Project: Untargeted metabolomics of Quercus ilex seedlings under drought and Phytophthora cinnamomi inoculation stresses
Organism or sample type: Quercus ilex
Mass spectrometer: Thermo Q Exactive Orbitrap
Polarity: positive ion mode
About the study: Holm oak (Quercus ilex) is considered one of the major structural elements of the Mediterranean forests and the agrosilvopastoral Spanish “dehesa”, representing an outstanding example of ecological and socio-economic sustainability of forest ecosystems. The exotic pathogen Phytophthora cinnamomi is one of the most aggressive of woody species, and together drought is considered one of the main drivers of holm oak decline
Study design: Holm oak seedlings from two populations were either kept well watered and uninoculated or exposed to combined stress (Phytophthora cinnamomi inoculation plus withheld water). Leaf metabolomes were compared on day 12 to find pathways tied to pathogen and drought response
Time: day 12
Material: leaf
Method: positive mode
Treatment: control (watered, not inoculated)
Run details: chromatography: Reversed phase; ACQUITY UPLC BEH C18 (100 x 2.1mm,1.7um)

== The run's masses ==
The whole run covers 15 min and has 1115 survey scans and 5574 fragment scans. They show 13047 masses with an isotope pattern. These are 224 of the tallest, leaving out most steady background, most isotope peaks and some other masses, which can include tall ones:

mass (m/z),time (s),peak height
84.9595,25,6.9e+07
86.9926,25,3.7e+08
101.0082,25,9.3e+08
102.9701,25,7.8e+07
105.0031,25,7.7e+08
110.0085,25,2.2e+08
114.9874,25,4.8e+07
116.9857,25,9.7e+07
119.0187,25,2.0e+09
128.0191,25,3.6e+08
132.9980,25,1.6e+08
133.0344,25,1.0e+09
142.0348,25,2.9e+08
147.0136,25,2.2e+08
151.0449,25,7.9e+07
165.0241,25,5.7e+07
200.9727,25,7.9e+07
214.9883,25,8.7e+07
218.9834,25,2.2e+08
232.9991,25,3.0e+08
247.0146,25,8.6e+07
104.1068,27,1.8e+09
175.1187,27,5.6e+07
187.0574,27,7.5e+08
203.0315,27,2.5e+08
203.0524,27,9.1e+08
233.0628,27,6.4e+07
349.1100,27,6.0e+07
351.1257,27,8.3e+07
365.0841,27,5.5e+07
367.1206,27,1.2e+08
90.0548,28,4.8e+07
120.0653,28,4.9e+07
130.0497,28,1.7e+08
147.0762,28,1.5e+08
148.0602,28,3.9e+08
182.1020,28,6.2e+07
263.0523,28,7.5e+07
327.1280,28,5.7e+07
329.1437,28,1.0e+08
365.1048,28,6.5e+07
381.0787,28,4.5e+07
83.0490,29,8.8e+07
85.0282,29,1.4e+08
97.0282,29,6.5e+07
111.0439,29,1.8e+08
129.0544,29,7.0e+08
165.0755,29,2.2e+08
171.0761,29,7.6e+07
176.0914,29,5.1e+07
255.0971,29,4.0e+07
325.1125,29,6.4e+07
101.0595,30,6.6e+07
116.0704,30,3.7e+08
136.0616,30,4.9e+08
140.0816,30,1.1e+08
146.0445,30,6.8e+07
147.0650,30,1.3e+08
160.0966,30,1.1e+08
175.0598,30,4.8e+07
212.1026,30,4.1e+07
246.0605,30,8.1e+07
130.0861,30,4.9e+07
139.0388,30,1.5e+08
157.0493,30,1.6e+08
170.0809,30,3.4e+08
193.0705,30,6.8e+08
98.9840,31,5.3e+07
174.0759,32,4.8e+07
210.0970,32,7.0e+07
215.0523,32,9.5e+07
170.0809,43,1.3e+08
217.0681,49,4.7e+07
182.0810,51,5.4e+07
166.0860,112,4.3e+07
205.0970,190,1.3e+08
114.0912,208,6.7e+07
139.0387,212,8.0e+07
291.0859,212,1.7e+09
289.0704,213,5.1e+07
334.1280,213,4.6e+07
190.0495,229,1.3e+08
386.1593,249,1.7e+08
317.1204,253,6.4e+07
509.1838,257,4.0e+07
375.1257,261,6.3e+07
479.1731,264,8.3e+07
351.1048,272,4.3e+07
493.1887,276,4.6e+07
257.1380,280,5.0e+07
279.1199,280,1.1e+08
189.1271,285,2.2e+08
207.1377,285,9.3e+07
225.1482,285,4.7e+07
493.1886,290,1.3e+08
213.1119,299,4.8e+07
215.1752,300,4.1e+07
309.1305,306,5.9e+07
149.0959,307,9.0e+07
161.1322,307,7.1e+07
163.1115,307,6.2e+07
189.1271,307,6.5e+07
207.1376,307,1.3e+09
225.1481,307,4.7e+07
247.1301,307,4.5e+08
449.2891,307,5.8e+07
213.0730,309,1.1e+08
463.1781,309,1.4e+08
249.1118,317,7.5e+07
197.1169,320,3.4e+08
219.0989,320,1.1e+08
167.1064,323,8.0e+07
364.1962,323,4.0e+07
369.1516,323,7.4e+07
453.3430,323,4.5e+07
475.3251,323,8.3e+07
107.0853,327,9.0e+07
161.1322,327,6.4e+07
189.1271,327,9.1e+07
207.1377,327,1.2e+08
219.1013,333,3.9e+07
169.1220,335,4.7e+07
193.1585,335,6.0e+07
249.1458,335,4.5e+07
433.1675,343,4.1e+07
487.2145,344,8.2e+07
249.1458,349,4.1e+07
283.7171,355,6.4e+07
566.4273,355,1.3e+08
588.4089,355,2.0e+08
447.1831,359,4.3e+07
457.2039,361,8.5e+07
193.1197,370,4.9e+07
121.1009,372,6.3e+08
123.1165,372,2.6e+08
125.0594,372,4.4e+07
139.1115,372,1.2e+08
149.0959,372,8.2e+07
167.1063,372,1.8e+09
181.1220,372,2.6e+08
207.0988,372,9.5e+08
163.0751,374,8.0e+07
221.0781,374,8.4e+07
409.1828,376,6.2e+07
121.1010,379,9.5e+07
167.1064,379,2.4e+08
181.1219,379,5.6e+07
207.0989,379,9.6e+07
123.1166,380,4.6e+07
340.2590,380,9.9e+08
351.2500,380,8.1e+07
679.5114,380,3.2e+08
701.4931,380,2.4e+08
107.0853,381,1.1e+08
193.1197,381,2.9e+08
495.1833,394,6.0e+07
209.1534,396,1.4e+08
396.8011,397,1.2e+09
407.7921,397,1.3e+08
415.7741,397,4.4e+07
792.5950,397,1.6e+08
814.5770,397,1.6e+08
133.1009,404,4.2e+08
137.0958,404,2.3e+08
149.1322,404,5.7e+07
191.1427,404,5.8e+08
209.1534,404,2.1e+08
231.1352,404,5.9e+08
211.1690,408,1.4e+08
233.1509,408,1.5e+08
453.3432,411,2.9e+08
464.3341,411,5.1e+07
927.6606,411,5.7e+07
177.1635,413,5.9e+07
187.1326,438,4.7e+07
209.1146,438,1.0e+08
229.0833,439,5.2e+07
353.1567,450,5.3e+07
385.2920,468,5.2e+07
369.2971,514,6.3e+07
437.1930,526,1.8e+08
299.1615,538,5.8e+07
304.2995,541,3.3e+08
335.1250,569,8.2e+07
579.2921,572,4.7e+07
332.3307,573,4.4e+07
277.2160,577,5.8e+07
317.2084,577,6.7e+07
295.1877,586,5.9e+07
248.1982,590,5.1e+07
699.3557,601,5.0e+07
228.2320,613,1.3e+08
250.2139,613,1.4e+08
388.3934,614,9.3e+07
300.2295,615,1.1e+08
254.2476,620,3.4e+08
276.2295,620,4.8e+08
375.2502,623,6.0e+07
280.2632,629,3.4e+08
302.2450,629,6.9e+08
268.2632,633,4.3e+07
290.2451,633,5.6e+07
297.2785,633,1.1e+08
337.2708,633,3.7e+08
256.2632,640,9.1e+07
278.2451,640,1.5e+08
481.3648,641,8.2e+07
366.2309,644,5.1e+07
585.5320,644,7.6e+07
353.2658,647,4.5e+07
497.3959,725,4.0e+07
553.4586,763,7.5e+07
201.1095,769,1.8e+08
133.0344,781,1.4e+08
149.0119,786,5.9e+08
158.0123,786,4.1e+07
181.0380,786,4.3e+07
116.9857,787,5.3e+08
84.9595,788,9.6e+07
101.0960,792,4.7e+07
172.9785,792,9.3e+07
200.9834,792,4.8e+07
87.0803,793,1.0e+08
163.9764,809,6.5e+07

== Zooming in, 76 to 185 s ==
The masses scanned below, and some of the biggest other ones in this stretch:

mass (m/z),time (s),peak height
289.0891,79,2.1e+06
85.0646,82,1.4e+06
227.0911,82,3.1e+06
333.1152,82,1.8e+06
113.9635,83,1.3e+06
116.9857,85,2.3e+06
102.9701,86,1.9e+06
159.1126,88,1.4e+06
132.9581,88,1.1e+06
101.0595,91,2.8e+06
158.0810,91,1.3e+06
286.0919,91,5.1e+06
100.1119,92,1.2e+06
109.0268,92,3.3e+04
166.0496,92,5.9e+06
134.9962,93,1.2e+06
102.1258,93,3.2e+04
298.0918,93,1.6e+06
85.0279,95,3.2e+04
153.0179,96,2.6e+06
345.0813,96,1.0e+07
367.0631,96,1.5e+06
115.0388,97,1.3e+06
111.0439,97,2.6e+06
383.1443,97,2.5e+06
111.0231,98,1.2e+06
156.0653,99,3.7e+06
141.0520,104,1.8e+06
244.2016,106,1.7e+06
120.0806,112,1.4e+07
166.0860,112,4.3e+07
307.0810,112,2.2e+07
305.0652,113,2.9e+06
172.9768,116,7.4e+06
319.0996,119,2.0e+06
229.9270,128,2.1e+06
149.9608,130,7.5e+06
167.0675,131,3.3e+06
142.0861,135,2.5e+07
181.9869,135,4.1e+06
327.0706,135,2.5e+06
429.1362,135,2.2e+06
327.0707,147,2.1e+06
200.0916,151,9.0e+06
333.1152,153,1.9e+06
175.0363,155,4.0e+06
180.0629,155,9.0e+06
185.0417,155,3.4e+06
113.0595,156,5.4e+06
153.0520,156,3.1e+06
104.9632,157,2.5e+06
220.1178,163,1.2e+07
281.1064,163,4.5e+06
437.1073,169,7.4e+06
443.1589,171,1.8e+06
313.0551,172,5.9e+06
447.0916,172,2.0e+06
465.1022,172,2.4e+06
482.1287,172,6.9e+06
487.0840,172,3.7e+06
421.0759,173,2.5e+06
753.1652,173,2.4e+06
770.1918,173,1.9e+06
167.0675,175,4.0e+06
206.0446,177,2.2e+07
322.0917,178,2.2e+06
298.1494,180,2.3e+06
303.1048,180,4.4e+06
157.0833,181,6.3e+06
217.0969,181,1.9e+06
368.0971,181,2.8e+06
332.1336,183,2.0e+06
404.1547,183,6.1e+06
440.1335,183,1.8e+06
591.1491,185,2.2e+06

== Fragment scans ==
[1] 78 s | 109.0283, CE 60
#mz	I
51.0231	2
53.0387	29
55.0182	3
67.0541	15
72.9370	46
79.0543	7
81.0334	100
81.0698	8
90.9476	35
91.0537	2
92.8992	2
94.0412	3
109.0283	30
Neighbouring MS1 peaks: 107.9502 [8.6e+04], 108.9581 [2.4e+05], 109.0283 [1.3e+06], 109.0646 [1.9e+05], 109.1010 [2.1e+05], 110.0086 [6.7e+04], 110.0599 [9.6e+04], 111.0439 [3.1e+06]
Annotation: Ion formula C6H5O2+; adduct and structure open. (p = 1.00).
Possible structures (probability):
  5-Hydroxymethyl-2-furancarboxaldehyde, O=Cc1ccc(CO)o1 as [M+H-H2O]+, p=0.09
  pyrylium-3-carbaldehyde, O=Cc1ccc[o+]c1 as [M]+, p=0.04
  1,4-benzoquinone, O=C1C=CC(=O)C=C1 as [M+H]+, p=0.04
  4-oxohexa-2,5-dienoic acid, C=CC(=O)C=CC(=O)O as [M+H-H2O]+, p=0.04
  other, p=0.79
Fragment ions:
  109.0283 precursor
  81.0334 C5H5O+ (CO lost)
  53.0387 C4H5+ (C2O2 lost)

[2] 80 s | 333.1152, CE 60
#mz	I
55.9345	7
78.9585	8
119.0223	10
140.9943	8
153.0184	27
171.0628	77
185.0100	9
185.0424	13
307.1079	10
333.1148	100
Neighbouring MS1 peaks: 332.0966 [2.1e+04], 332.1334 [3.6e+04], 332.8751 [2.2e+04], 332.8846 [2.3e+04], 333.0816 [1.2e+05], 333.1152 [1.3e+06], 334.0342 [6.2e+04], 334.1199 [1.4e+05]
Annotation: Ion formula probably C12H22NaO9+. (p = 0.71).
Fragment ions:
  333.1148 precursor
  185.0424 C6H10NaO5+
  171.0628 C6H12NaO4+
  153.0184 C7H5O4+

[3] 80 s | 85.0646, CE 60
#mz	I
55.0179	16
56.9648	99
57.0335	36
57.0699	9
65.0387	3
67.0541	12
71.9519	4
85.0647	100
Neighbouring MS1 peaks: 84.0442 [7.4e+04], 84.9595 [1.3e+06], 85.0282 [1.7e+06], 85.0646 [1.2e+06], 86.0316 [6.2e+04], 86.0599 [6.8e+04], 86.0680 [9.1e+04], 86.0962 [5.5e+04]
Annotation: Likely formula C5H8O ([M+H]+, ion C5H9O+). The spectrum may be mixed.

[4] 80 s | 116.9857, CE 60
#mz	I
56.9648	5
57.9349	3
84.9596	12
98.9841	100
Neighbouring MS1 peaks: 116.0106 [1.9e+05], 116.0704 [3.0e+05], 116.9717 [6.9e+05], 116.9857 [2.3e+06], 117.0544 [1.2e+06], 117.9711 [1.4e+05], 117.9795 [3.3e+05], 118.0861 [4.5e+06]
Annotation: Reads as inorganic or metal-containing ion. (p = 0.80) The spectrum may be mixed.

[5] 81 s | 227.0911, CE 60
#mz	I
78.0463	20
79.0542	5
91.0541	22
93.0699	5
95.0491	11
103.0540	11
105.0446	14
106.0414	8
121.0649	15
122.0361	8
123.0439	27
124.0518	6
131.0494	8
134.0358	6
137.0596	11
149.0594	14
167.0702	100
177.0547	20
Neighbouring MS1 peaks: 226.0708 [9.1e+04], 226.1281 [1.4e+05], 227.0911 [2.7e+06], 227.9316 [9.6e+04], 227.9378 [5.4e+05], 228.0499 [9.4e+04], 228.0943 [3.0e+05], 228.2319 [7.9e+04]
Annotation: Likely formula C11H14O5 ([M+H]+, ion C11H15O5+). (p = 0.99).
Fragment ions:
  177.0547 C10H9O3+
  167.0702 C9H11O3+ (C2H4O2 lost)
  149.0594 C9H9O2+ (C2H6O3 lost)
  137.0596 C8H9O2+ (C3H6O3 lost)
  131.0494 C9H7O+
  123.0439 C7H7O2+
  121.0649 C8H9O+
  103.0540 C8H7+
  95.0491 C6H7O+
  93.0699 C7H9+
  91.0541 C7H7+
  79.0542 C6H7+
  78.0463 C6H6+•

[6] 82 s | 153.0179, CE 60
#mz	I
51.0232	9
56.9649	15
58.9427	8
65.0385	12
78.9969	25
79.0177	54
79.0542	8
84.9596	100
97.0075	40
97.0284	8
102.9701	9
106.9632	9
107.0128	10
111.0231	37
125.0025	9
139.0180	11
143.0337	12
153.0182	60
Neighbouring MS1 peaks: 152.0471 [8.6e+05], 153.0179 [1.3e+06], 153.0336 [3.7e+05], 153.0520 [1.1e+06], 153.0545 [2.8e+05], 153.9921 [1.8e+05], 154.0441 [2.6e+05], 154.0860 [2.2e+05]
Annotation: Ion formula C7H5O4+; adduct and structure open. Much of the strong signal is not assigned to this ion. The spectrum may be mixed.

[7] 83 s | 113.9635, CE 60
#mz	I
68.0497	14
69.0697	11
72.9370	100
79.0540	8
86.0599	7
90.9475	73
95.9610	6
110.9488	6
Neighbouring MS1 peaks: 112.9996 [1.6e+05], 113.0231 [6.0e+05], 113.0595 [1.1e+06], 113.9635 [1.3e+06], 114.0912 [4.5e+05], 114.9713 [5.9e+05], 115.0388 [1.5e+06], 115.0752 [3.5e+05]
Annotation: Reads as iron adduct ion (FeC2H4NO+). (p = 0.97)

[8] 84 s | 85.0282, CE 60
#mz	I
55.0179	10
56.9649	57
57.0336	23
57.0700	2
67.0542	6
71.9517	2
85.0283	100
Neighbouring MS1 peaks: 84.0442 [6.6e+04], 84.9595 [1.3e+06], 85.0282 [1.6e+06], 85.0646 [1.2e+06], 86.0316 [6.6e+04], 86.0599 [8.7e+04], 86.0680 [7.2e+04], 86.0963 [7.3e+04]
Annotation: Likely formula C4H4O2 ([M+H]+, ion C4H5O2+). The spectrum may be mixed.

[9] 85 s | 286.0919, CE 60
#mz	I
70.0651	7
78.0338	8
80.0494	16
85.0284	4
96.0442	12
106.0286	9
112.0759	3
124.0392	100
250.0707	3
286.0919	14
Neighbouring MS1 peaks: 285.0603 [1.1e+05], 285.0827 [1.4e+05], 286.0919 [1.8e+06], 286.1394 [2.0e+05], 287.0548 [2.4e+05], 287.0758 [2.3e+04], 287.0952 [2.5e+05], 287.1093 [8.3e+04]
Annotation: Ion formula C12H16NO7+; adduct and structure open. (p = 1.00).
Possible structures (probability):
  Buchananine, O=C(OCC1OC(O)C(O)C(O)C1O)c1cccnc1 as [M+H]+, p=0.25
  O=CC(O)C(O)C(O)C(O)COC(=O)c1ccncc1 as [M+H]+, p=0.06
  O=CC(O)C(O)C(O)C(O)COC(=O)c1cccnc1 as [M+H]+, p=0.05
  N-Glucosylnicotinate, O=C(O)c1ccc[n+](C2OC(CO)C(O)C(O)C2O)c1 as [M]+, p=0.03
  other, p=0.61
Fragment ions:
  286.0919 precursor
  124.0392 C6H6NO2+
  106.0286 C6H4NO+
  96.0442 C5H6NO+
  85.0284 C4H5O2+
  80.0494 C5H6N+
  78.0338 C5H4N+
  70.0651 C4H8N+

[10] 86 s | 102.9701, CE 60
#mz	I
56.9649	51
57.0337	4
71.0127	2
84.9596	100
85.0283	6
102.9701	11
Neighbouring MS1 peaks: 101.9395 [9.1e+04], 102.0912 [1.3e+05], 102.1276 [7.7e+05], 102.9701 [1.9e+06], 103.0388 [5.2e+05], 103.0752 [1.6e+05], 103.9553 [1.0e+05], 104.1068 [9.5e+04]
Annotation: Neutral losses: H2O to 84.9596, CH2O2 to 56.9649.

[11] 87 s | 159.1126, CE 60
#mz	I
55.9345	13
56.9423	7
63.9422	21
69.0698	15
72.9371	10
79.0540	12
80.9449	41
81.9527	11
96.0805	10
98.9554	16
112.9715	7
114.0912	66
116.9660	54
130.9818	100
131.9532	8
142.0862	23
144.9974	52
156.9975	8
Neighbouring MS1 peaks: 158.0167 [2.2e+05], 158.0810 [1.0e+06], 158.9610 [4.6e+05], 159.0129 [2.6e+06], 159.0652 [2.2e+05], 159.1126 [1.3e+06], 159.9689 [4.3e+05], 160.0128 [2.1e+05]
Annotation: Ion formula probably C7H15N2O2+. Much of the strong signal is not assigned to this ion. The spectrum may be mixed.

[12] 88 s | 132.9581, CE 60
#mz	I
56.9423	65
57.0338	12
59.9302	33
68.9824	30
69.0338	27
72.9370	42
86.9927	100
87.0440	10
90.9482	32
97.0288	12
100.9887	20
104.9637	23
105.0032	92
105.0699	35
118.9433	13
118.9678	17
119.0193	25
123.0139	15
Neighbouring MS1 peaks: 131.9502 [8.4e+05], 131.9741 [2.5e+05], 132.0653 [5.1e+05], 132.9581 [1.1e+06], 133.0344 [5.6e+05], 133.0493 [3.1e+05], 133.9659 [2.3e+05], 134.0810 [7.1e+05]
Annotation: Reads as iron adduct ion (FeC2H5O3+). This scan alone may not settle the call. (p = 0.95) The spectrum may be mixed.

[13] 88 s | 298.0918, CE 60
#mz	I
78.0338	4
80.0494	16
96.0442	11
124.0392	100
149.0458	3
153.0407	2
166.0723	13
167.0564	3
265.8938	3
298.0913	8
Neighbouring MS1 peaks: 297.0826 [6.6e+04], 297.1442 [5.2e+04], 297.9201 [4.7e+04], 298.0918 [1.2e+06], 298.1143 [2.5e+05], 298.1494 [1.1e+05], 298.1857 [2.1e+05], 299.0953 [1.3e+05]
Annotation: Likely formula C13H15NO7 ([M+H]+, ion C13H16NO7+). (p = 0.80).
Possible structures for C13H15NO7 [M+H]+ (probability):
  O=C(OC1CC(O)(C(=O)O)CC(O)C1O)c1cccnc1 (in silico), p=0.14
  other, p=0.86
Fragment ions:
  298.0913 precursor
  124.0392 C6H6NO2+
  96.0442 C5H6NO+
  80.0494 C5H6N+

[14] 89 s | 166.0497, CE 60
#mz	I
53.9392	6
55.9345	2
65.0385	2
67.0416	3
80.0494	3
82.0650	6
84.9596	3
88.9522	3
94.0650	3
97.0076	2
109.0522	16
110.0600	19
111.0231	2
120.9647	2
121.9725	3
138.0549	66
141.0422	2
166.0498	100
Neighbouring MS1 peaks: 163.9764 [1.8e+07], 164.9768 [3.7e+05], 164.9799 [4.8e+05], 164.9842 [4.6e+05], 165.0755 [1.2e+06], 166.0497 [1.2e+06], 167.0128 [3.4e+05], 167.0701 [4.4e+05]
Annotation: Likely formula C8H7NO3 ([M+H]+, ion C8H8NO3+). (p = 0.78).
Fragment ions:
  166.0498 precursor
  138.0549 C7H8NO2+ (CO lost)
  110.0600 C6H8NO+ (C2O2 lost)
  109.0522 C6H7NO+•
  94.0650 C6H8N+ (C2O3 lost)
  82.0650 C5H8N+ (C3O3 lost)
  80.0494 C5H6N+ (C3H2O3 lost)

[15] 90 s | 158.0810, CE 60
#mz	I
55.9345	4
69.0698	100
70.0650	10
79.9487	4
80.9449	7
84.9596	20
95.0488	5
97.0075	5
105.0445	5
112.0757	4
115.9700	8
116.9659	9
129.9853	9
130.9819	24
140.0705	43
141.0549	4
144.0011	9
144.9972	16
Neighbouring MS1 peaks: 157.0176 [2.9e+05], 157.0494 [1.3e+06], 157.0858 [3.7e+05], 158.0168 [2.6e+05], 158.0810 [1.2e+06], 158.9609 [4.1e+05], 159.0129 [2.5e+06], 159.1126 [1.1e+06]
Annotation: Likely formula C7H11NO3 ([M+H]+, ion C7H12NO3+). (p = 0.83).
Fragment ions:
  141.0549 C7H9O3+ (NH3 lost)
  140.0705 C7H10NO2+ (H2O lost)
  112.0757 C6H10NO+ (CH2O2 lost)
  95.0488 C6H7O+ (CH5NO2 lost)
  70.0650 C4H8N+ (C3H4O3 lost)
  69.0698 C5H9+ (C2H3NO3 lost)

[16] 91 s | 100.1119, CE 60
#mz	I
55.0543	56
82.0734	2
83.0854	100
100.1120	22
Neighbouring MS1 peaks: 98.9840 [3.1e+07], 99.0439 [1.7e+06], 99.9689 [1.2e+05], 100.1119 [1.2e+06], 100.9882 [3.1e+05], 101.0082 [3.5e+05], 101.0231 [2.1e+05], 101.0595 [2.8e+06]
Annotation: Ion formula C6H14N+; adduct and structure open. (p = 1.00).
Fragment ions:
  100.1120 precursor
  83.0854 C6H11+ (NH3 lost)
  55.0543 C4H7+ (C2H7N lost)

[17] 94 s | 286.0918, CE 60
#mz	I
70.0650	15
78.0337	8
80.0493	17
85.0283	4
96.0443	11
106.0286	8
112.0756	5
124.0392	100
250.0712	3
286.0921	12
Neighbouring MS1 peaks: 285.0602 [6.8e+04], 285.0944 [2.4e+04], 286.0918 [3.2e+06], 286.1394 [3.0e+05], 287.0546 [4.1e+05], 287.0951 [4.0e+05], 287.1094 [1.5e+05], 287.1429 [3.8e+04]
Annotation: Ion formula C12H16NO7+; adduct and structure open. (p = 1.00).
Possible structures (probability):
  Buchananine, O=C(OCC1OC(O)C(O)C(O)C1O)c1cccnc1 as [M+H]+, p=0.25
  O=CC(O)C(O)C(O)C(O)COC(=O)c1ccncc1 as [M+H]+, p=0.06
  O=CC(O)C(O)C(O)C(O)COC(=O)c1cccnc1 as [M+H]+, p=0.05
  N-Glucosylnicotinate, O=C(O)c1ccc[n+](C2OC(CO)C(O)C(O)C2O)c1 as [M]+, p=0.03
  other, p=0.61
Fragment ions:
  286.0921 precursor
  124.0392 C6H6NO2+
  112.0756 C6H10NO+
  106.0286 C6H4NO+
  96.0443 C5H6NO+
  85.0283 C4H5O2+
  80.0493 C5H6N+
  78.0337 C5H4N+
  70.0650 C4H8N+

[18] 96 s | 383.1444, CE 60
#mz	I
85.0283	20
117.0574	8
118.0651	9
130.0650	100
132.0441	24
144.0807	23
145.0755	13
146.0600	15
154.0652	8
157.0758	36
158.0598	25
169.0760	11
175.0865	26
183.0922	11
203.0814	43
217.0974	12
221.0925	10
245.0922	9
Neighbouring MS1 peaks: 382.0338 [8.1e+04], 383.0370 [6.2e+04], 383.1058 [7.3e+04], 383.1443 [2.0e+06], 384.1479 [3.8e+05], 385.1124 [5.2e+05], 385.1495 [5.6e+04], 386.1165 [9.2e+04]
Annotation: Likely formula C17H22N2O8 ([M+H]+, ion C17H23N2O8+). (p = 0.89).
Fragment ions:
  245.0922 C13H13N2O3+
  221.0925 C11H13N2O3+
  217.0974 C12H13N2O2+
  203.0814 C11H11N2O2+
  183.0922 C12H11N2+
  175.0865 C10H11N2O+
  169.0760 C11H9N2+
  158.0598 C10H8NO+
  157.0758 C10H9N2+
  154.0652 C11H8N+
  146.0600 C9H8NO+
  145.0755 C9H9N2+
  144.0807 C10H10N+
  132.0441 C8H6NO+
  130.0650 C9H8N+
  118.0651 C8H8N+
  85.0283 C4H5O2+

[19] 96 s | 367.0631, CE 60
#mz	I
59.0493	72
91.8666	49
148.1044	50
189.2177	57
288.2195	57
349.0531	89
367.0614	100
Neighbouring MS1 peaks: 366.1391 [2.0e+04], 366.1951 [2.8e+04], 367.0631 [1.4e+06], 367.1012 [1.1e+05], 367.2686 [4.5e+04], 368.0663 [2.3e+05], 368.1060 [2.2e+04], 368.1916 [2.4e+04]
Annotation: Ion formula C14H16NaO10+; adduct and structure open. Another ion of the same compound would help confirm this.

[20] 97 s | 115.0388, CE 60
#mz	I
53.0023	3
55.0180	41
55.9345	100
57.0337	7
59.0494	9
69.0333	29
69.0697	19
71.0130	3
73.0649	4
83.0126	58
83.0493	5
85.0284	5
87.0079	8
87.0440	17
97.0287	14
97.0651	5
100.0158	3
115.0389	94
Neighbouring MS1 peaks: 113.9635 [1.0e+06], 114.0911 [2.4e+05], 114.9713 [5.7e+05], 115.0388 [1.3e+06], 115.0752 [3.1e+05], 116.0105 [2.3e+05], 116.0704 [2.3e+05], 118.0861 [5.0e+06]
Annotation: Likely formula C5H6O3 ([M+H]+, ion C5H7O3+). (p = 0.78).
Possible structures for C5H6O3 [M+H]+ (probability):
  CC1=C(O)C(=O)CO1, p=0.06
  1,4-dioxepin-6-one, O=C1COC=COC1, p=0.04
  methyl 2-oxobut-3-enoate, C=CC(=O)C(=O)OC, p=0.03
  other, p=0.87
Fragment ions:
  115.0389 precursor
  97.0287 C5H5O2+ (H2O lost)
  87.0440 C4H7O2+ (CO lost)
  87.0079 C3H3O3+ (C2H4 lost)
  85.0284 C4H5O2+ (CH2O lost)
  83.0126 C4H3O2+ (CH4O lost)
  69.0333 C4H5O+ (CH2O2 lost)
  59.0494 C3H7O+ (C2O2 lost)
  57.0337 C3H5O+ (C2H2O2 lost)
  55.0180 C3H3O+ (C2H4O2 lost)

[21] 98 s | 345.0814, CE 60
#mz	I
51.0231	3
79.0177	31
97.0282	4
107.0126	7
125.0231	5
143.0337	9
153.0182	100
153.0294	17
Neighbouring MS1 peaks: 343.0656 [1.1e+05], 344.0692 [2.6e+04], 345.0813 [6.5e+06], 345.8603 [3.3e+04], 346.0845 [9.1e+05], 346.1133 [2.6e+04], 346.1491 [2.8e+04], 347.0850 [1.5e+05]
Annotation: Likely Theogallin, O=C(OC1CC(O)(C(=O)O)CC(O)C1O)c1cc(O)c(O)c(O)c1 (C14H16O10, [M+H]+). (p = 0.72). Likely class: Organooxygen compounds.
Possible structures for C14H16O10 [M+H]+ (probability):
  Theogallin, O=C(OC1CC(O)(C(=O)O)CC(O)C1O)c1cc(O)c(O)c(O)c1, p=0.72
  4-O-Galloylquinic acid, O=C(OC1C(O)CC(O)(C(=O)O)CC1O)c1cc(O)c(O)c(O)c1, p=0.11
  O=C(OC1(C(=O)O)CC(O)C(O)C(O)C1)c1cc(O)c(O)c(O)c1, p=0.10
  O=C(O)C1(O)CC(O)C(O)C(O)(C(=O)c2cc(O)c(O)c(O)c2)C1, p=0.04
  other, p=0.03
Fragment ions:
  153.0182 C7H5O4+
  143.0337 C6H7O4+
  125.0231 C6H5O3+
  97.0282 C5H5O2+
  79.0177 C5H3O+

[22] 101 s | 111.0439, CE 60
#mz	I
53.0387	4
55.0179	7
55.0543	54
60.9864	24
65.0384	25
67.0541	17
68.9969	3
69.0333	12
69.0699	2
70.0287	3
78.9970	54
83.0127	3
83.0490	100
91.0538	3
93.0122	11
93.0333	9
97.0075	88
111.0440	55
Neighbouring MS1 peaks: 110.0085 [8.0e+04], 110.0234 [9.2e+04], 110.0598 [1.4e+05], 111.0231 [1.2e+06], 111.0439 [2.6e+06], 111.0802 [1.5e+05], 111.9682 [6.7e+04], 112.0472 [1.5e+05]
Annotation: Ion formula C6H7O2+; adduct and structure open. May be an in-source fragment. (p = 1.00).
Fragment ions:
  111.0440 precursor
  93.0333 C6H5O+ (H2O lost)
  83.0490 C5H7O+ (CO lost)
  69.0333 C4H5O+ (C2H2O lost)
  67.0541 C5H7+ (CO2 lost)
  65.0384 C5H5+ (CH2O2 lost)
  55.0543 C4H7+ (C2O2 lost)
  55.0179 C3H3O+ (C3H4O lost)

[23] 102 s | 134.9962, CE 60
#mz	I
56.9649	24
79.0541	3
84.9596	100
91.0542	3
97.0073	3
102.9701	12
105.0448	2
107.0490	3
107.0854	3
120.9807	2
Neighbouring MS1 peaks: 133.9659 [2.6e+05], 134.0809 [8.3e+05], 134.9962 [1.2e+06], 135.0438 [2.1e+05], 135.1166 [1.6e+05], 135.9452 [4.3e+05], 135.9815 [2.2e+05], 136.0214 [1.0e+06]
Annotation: Reads as calcium adduct ion (CaC2H7O4+). (p = 0.78)

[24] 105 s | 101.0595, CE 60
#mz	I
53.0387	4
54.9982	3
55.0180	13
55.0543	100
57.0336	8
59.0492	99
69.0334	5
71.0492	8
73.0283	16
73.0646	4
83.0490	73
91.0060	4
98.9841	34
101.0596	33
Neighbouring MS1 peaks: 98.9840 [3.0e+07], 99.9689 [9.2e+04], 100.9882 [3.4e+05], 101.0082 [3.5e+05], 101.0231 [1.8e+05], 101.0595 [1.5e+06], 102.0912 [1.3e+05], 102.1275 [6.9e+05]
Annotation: Ion formula C5H9O2+; adduct and structure open. (p = 1.00).
Fragment ions:
  101.0596 precursor
  83.0490 C5H7O+ (H2O lost)
  73.0646 C4H9O+ (CO lost)
  73.0283 C3H5O2+ (C2H4 lost)
  71.0492 C4H7O+ (CH2O lost)
  69.0334 C4H5O+ (CH4O lost)
  59.0492 C3H7O+ (C2H2O lost)
  57.0336 C3H5O+ (C2H4O lost)
  55.0543 C4H7+ (CH2O2 lost)
  55.0180 C3H3O+ (C2H6O lost)
  53.0387 C4H5+ (CH4O2 lost)

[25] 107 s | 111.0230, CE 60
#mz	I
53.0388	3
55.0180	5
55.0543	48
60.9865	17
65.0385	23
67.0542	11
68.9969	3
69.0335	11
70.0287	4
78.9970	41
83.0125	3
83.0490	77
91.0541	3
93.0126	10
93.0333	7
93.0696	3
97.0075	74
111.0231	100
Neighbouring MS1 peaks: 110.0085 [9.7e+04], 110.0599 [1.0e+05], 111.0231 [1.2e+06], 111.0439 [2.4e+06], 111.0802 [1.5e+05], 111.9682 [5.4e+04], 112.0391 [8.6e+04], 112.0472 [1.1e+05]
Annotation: Neutral losses: CH4O to 78.9970. The spectrum may be mixed.

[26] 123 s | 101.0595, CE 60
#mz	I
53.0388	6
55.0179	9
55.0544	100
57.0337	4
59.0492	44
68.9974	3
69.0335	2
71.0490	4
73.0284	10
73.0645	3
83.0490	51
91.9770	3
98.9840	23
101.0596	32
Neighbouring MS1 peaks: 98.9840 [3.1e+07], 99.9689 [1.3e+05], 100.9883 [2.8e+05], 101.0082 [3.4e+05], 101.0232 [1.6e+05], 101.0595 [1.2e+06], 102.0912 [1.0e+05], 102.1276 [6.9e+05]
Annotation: Likely formula C5H8O2 ([M+H]+, ion C5H9O2+). (p = 0.96). Likely class: Lactones.
Possible structures for C5H8O2 [M+H]+ (probability):
  5-valerolactone, O=C1CCCCO1, p=0.47
  pent-2-enoic acid, CCC=CC(=O)O, p=0.09
  4-ethyloxetan-2-one, CCC1CC(=O)O1, p=0.05
  other, p=0.39
Fragment ions:
  101.0596 precursor
  83.0490 C5H7O+ (H2O lost)
  73.0284 C3H5O2+ (C2H4 lost)
  59.0492 C3H7O+ (C2H2O lost)
  55.0544 C4H7+ (CH2O2 lost)
  55.0179 C3H3O+ (C2H6O lost)
  53.0388 C4H5+ (CH4O2 lost)

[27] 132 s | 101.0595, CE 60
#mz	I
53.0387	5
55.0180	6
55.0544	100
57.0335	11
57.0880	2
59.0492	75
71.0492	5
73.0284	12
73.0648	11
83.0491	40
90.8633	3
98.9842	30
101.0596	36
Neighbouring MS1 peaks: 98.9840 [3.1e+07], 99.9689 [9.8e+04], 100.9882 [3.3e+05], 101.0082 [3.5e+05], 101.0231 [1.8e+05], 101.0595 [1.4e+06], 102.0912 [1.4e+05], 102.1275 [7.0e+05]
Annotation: Ion formula C5H9O2+; adduct and structure open. (p = 1.00).
Fragment ions:
  101.0596 precursor
  83.0491 C5H7O+ (H2O lost)
  73.0648 C4H9O+ (CO lost)
  73.0284 C3H5O2+ (C2H4 lost)
  71.0492 C4H7O+ (CH2O lost)
  59.0492 C3H7O+ (C2H2O lost)
  57.0335 C3H5O+ (C2H4O lost)
  55.0544 C4H7+ (CH2O2 lost)
  55.0180 C3H3O+ (C2H6O lost)
  53.0387 C4H5+ (CH4O2 lost)

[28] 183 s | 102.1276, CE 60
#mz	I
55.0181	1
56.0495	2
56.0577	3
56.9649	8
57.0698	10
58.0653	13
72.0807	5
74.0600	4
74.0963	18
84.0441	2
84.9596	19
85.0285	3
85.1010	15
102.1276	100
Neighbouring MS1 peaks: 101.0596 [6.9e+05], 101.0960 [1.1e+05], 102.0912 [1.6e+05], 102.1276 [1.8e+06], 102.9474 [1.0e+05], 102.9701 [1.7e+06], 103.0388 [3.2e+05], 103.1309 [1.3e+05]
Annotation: Likely formula C6H15N ([M+H]+, ion C6H16N+). (p = 0.97). Likely class: Organonitrogen compounds.
Possible structures for C6H15N [M+H]+ (probability):
  Triethylamine, CCN(CC)CC, p=0.42
  other, p=0.58
Fragment ions:
  102.1276 precursor
  85.1010 C6H13+ (NH3 lost)
  74.0963 C4H12N+ (C2H4 lost)
  72.0807 C4H10N+ (C2H6 lost)
  58.0653 C3H8N+ (C3H8 lost)
  57.0698 C4H9+ (C2H7N lost)

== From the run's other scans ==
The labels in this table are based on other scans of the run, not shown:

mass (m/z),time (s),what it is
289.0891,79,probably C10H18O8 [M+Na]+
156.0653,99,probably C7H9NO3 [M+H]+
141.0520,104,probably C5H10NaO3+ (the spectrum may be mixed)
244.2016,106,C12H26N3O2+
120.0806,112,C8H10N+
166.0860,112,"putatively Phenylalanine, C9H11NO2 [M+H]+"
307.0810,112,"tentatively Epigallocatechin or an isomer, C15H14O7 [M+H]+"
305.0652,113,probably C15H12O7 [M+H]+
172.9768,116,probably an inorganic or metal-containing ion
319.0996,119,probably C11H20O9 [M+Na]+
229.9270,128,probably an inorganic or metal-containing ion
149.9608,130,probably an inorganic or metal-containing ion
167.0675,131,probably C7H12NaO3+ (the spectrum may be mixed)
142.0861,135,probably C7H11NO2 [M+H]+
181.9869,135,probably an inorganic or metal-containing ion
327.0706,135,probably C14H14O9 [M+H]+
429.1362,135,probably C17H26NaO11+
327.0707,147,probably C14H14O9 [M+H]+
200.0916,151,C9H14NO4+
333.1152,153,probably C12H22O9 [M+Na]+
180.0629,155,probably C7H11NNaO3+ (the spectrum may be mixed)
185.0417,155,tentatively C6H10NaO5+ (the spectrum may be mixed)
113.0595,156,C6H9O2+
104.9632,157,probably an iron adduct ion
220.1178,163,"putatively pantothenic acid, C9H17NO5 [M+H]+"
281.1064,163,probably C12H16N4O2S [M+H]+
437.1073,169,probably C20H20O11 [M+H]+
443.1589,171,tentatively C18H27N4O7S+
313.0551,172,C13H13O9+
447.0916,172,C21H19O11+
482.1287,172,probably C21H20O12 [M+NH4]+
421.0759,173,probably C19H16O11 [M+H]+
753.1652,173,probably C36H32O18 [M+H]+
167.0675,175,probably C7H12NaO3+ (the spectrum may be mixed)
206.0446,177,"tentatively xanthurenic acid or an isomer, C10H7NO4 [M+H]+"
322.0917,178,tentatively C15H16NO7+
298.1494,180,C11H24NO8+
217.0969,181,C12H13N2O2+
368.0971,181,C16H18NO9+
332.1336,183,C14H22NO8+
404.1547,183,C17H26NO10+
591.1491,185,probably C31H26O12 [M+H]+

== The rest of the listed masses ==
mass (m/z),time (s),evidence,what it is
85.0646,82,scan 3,probably C5H8O [M+H]+ (the spectrum may be mixed)
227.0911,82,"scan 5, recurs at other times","probably C11H14O5 [M+H]+ (perhaps background, or a peak's tail)"
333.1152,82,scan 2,tentatively C12H22NaO9+
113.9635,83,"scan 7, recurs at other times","probably an iron adduct ion (perhaps background, or a peak's tail)"
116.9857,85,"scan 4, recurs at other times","probably an inorganic or metal-containing ion (perhaps background, or a peak's tail)"
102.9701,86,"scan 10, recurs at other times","unlabelled (perhaps background, or a peak's tail)"
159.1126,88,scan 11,tentatively C7H15N2O2+ (the spectrum may be mixed)
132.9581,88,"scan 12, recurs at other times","probably an iron adduct ion (perhaps background, or a peak's tail)"
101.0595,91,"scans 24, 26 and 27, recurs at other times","probably C5H8O2 [M+H]+ (perhaps background, or a peak's tail)"
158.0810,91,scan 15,probably C7H11NO3 [M+H]+
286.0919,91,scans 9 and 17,C12H16NO7+
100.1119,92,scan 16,C6H14N+
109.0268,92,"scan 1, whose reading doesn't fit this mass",unlabelled
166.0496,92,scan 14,probably C8H7NO3 [M+H]+
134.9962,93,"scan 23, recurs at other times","probably a calcium adduct ion (perhaps background, or a peak's tail)"
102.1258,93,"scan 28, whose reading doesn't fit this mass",unlabelled
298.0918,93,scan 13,probably C13H15NO7 [M+H]+
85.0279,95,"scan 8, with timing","C4H5O2+, probably an in-source fragment of the molecule that gives 383.1443 (C17H22N2O8)"
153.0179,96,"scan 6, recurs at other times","probably C7H5O4+ (the spectrum may be mixed) (perhaps background, or a peak's tail)"
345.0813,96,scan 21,"likely Theogallin, C14H16O10 [M+H]+"
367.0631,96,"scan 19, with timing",probably [M+Na]+ of the molecule that gives 345.0813 (likely Theogallin)
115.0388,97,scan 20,probably C5H6O3 [M+H]+
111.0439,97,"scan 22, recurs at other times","C6H7O2+ (perhaps background, or a peak's tail)"
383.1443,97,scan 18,probably C17H22N2O8 [M+H]+
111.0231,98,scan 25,unlabelled
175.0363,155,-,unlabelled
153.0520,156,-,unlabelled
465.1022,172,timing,probably [M+H]+ of the molecule that gives 482.1287 (C21H20O12)
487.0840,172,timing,probably [M+Na]+ of the molecule that gives 482.1287 (C21H20O12)
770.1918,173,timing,probably [M+NH4]+ of the molecule that gives 753.1652 (C36H32O18)
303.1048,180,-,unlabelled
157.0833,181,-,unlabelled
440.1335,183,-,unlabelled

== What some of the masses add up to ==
- At 96 s, 2 masses probably come from one molecule, likely Theogallin (C14H16O10): 345.0813 [M+H]+ and 367.0631 [M+Na]+.
- At 97 s, 2 masses probably come from one molecule, C17H22N2O8: 383.1443 [M+H]+ and 85.0279 fragment.
- At 172 s, 3 masses probably come from one molecule, C21H20O12: 482.1287 [M+NH4]+, 465.1022 [M+H]+ and 487.0840 [M+Na]+.
- At 173 s, 2 masses probably come from one molecule, C36H32O18: 753.1652 [M+H]+ and 770.1918 [M+NH4]+.